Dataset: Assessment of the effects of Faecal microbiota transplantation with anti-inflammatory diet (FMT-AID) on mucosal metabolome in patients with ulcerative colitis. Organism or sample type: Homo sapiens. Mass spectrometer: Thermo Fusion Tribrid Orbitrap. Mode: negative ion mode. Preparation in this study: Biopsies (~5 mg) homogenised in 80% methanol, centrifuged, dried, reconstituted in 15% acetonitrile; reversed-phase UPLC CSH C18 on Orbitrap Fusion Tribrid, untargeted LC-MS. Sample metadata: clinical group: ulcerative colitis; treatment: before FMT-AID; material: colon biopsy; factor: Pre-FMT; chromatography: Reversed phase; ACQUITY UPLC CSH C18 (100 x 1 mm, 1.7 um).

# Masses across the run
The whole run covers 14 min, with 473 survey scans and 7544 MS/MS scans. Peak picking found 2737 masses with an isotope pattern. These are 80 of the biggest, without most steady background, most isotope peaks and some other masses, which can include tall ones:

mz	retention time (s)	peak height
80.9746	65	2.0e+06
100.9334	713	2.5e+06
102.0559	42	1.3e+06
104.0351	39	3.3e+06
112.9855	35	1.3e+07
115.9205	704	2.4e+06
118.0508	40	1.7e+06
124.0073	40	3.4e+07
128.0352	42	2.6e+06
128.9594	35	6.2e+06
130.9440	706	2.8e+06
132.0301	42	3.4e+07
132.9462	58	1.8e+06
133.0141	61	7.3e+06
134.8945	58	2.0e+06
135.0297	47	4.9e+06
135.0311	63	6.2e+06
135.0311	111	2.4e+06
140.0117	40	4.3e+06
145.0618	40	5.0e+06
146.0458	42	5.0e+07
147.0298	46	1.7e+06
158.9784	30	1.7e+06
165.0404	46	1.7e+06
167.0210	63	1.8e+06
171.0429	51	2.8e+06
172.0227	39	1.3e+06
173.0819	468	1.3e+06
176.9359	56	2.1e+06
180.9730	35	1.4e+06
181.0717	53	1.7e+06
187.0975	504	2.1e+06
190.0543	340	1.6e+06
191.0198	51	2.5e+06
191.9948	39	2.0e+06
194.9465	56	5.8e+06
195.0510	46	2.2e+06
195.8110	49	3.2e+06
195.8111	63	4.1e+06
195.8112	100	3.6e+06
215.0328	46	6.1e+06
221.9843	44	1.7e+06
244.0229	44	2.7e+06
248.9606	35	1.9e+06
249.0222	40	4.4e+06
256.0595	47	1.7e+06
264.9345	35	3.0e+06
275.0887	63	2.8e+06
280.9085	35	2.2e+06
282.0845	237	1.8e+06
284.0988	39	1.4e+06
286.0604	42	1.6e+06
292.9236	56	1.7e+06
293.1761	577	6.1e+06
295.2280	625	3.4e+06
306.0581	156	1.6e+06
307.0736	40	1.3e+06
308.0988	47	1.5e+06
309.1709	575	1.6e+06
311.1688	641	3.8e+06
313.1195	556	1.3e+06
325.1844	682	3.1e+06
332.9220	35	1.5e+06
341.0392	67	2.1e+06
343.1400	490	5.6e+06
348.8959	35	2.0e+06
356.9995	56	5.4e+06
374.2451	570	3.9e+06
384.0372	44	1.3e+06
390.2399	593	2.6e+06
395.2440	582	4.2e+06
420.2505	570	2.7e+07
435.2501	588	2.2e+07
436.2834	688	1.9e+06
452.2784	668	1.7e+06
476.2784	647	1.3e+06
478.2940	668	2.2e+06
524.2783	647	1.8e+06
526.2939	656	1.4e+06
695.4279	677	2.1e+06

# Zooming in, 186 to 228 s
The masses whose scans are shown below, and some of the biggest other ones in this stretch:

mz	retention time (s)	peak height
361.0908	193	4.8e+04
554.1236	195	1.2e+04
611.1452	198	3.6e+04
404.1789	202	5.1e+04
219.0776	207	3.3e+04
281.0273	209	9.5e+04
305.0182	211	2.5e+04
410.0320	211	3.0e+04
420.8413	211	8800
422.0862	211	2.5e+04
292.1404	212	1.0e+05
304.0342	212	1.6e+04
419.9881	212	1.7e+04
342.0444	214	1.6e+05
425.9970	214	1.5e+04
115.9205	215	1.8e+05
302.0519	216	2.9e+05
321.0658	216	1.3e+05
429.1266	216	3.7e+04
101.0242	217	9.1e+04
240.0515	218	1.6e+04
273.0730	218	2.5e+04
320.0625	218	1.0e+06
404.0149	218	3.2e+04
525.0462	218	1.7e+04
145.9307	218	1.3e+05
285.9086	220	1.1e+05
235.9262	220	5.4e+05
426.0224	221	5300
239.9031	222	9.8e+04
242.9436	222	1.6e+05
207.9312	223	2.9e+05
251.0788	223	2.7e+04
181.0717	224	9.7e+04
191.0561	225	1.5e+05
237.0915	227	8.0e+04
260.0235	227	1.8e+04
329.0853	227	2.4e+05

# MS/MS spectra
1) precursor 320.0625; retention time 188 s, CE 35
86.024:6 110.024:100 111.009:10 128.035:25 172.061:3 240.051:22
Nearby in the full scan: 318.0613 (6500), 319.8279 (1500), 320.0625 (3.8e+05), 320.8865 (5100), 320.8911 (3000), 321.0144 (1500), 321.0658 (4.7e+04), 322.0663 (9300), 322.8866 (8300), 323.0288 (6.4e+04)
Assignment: Ion C11H14NO10-, likely [M-H]- of C11H15NO10; structure open. Class: Carboxylic acids and derivatives.
Fragment ions: 86.024 = C3H4NO2- | 110.024 = C5H4NO2- | 111.009 = C5H3O3- | 128.035 = C5H6NO3- | 240.051 = C10H10NO6-
Structure candidates for C11H15NO10 [M-H]-, most likely first: O=C(O)CCC(NC(=O)CC(O)(CC(=O)O)C(=O)O)C(=O)O (0.47) | O=C(O)CCC(NC(=O)C(O)(CC(=O)O)CC(=O)O)C(=O)O (0.30) | none of these (0.23)

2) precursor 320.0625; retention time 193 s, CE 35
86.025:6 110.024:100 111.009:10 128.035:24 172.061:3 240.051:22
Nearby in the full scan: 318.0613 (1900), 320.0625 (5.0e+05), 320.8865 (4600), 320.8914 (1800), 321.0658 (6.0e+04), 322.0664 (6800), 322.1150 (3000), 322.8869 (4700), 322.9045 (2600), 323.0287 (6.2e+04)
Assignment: Ion C11H14NO10-, likely [M-H]- of C11H15NO10; structure open. Class: Carboxylic acids and derivatives.
Fragment ions: 86.025 = C3H4NO2- | 110.024 = C5H4NO2- | 111.009 = C5H3O3- | 128.035 = C5H6NO3- | 240.051 = C10H10NO6-
Structure candidates for C11H15NO10 [M-H]-, most likely first: O=C(O)CCC(NC(=O)CC(O)(CC(=O)O)C(=O)O)C(=O)O (0.47) | O=C(O)CCC(NC(=O)C(O)(CC(=O)O)CC(=O)O)C(=O)O (0.30) | none of these (0.23)

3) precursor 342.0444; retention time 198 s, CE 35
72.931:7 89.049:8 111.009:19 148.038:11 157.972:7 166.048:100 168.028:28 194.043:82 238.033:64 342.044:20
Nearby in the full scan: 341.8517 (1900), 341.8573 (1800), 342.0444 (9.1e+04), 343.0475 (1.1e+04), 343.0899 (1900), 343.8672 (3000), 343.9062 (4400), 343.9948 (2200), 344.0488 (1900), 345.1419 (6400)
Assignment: Elutes with scan 1, and together they fit one molecule, C11H15NO10, as [M-H]- there and [M+Na-2H]- here. So this ion is probably C11H13NNaO10-.
Fragment ions: 111.009 = C5H3O3- | 148.038 = C6H7NNaO2- | 157.972 = C4NO6- | 166.048 = C6H9NNaO3- | 168.028 = C5H7NNaO4- | 194.043 = C7H9NNaO4- | 238.033 = C8H9NNaO6- | 342.044 = C11H13NNaO10- (precursor)

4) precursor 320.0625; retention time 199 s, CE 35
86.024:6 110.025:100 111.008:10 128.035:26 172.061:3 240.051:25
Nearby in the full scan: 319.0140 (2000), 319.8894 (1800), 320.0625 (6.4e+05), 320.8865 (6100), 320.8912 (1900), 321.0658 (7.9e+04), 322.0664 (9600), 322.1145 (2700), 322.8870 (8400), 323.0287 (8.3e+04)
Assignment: Ion C11H14NO10-, likely [M-H]- of C11H15NO10; structure open. Class: Carboxylic acids and derivatives.
Fragment ions: 86.024 = C3H4NO2- | 110.025 = C5H4NO2- | 111.008 = C5H3O3- | 128.035 = C5H6NO3- | 240.051 = C10H10NO6-
Structure candidates for C11H15NO10 [M-H]-, most likely first: O=C(O)CCC(NC(=O)CC(O)(CC(=O)O)C(=O)O)C(=O)O (0.47) | O=C(O)CCC(NC(=O)C(O)(CC(=O)O)CC(=O)O)C(=O)O (0.30) | none of these (0.23)

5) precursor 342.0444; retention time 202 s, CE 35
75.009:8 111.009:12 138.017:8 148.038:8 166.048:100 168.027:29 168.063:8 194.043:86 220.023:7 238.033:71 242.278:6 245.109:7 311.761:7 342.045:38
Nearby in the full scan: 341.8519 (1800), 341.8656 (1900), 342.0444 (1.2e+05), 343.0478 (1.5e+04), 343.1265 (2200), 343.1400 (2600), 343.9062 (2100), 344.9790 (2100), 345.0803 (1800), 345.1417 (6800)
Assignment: This mass peaks at the same time as that of scan 1, and the two masses fit one molecule, C11H15NO10, as [M-H]- there and [M+Na-2H]- here. That would make the ion C11H13NNaO10-.
Fragment ions: 75.009 = C2H3O3- | 111.009 = C5H3O3- | 138.017 = C4H5NNaO3- | 148.038 = C6H7NNaO2- | 166.048 = C6H9NNaO3- | 168.027 = C5H7NNaO4- | 194.043 = C7H9NNaO4- | 220.023 = C8H7NNaO5- | 238.033 = C8H9NNaO6- | 342.045 = C11H13NNaO10- (precursor)

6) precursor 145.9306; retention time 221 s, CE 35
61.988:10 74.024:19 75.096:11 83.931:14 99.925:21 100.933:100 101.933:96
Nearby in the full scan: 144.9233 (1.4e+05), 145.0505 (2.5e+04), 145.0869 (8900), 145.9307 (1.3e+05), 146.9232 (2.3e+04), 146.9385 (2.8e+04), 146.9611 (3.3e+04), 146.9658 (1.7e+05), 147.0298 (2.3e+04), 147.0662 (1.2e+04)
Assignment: Reads as inorganic or metal-containing ion.

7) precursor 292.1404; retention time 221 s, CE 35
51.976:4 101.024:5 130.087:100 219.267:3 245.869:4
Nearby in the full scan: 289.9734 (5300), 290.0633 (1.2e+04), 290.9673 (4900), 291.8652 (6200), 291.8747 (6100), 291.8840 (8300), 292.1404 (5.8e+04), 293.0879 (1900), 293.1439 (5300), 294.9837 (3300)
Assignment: Ion C12H22NO7-, likely [M-H]- of C12H23NO7; structure open.
Fragment ions: 101.024 = C4H5O3- | 130.087 = C6H12NO2-

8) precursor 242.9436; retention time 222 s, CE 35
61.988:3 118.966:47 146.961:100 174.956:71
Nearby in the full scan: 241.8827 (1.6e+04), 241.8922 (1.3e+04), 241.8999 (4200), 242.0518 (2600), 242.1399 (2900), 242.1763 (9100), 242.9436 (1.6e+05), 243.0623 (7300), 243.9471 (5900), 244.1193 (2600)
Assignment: Reads as inorganic or metal-containing ion. This scan alone may not settle the call.

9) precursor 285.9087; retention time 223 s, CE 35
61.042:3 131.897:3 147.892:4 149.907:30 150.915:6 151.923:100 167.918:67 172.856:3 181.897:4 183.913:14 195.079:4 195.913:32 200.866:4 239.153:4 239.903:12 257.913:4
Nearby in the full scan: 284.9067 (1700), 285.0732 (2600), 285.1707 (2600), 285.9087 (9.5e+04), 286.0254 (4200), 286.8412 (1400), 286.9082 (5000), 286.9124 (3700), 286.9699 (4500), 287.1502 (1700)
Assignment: Reads as inorganic or metal-containing ion.

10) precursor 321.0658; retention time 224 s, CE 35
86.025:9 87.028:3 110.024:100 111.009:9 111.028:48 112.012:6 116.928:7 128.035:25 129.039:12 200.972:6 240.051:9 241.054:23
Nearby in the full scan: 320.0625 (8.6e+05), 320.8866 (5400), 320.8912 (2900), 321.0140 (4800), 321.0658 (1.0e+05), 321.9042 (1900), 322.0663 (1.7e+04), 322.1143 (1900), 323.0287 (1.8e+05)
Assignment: Ion C11H14NO10-, likely [M-H]- of C11H15NO10; structure open. Class: Carboxylic acids and derivatives. The selected precursor is its M+1 isotope peak.

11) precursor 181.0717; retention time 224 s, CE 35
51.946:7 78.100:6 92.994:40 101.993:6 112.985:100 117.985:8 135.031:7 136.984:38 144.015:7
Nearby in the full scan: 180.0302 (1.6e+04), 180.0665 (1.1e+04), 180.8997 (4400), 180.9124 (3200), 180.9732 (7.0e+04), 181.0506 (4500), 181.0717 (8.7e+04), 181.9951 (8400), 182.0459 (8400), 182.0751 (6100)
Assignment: Best ion formula, uncertain: C6H13O6-. Much of the strong signal is not assigned to this ion.

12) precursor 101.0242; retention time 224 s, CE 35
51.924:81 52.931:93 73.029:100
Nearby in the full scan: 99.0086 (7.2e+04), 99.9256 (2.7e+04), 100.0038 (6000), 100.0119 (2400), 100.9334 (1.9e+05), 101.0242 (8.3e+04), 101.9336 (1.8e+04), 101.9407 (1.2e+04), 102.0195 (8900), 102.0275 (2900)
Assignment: Best ion formula, uncertain: C4H5O3-. This scan alone may not settle the call. The spectrum may be mixed.

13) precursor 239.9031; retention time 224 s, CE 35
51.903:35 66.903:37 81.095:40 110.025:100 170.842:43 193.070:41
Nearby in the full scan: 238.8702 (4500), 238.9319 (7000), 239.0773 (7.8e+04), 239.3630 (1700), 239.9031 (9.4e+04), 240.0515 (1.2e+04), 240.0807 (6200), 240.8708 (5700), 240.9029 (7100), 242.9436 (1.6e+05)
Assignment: Reads as inorganic or metal-containing ion. This scan alone may not settle the call.

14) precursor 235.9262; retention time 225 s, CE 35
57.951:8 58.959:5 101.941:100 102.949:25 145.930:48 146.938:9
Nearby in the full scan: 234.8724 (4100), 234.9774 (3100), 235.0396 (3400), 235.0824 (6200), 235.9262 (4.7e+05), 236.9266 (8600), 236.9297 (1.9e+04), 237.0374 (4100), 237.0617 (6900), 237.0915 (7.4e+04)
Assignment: Reads as inorganic or metal-containing ion.

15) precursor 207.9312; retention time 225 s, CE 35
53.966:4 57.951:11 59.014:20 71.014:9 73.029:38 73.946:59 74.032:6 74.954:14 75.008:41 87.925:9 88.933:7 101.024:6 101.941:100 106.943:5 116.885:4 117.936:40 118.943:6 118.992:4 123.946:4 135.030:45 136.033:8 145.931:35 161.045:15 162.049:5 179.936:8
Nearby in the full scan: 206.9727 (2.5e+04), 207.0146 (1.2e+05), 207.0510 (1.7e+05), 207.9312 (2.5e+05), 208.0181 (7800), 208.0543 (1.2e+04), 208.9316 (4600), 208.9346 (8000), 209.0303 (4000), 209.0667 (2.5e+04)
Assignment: Reads as iron adduct ion (FeC3H4O7-).

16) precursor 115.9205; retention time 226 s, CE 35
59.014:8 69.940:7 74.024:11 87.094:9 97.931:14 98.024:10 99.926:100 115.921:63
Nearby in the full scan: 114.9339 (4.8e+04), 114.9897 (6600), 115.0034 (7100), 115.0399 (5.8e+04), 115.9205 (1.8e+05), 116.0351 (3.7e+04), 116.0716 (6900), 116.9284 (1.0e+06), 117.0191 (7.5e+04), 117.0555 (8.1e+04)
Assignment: Not annotated.

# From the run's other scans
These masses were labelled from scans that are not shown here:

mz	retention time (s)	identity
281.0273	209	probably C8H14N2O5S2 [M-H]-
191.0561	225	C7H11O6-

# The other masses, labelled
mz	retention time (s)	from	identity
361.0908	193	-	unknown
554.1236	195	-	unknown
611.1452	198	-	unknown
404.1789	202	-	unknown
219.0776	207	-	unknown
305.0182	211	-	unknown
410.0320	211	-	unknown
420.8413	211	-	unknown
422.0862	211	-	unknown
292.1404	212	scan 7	probably C12H23NO7 [M-H]-
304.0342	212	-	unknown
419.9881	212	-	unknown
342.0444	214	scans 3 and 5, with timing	probably [M+Na-2H]- of the molecule that gives 320.0625 (C11H15NO10)
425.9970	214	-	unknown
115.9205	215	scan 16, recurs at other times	unknown (perhaps background, or a peak's tail)
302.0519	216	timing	probably [M-H-H2O]- of the molecule that gives 320.0625 (C11H15NO10)
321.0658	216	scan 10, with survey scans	probably an isotope peak of 320.0625
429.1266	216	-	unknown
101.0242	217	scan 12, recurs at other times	tentatively C4H5O3- (the spectrum may be mixed) (perhaps background, or a peak's tail)
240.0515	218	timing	probably an in-source fragment of the molecule that gives 320.0625 (C11H15NO10)
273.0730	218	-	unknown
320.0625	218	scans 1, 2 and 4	probably C11H15NO10 [M-H]-
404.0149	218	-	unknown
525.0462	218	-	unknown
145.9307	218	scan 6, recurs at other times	probably an inorganic or metal-containing ion (perhaps background, or a peak's tail)
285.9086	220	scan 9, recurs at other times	probably an inorganic or metal-containing ion (perhaps background, or a peak's tail)
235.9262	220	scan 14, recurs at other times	probably an inorganic or metal-containing ion (perhaps background, or a peak's tail)
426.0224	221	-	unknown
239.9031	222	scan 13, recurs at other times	probably an inorganic or metal-containing ion (perhaps background, or a peak's tail)
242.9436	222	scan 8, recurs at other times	probably an inorganic or metal-containing ion (perhaps background, or a peak's tail)
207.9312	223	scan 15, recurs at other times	probably an iron adduct ion (perhaps background, or a peak's tail)
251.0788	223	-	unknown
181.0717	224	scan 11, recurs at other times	tentatively C6H13O6- (the spectrum may be mixed) (perhaps background, or a peak's tail)
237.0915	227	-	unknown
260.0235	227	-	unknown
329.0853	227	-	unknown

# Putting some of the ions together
- At 218 s, 4 masses probably come from one molecule, C11H15NO10: 320.0625 [M-H]-, 342.0444 [M+Na-2H]-, 302.0519 [M-H-H2O]- and 240.0515 fragment.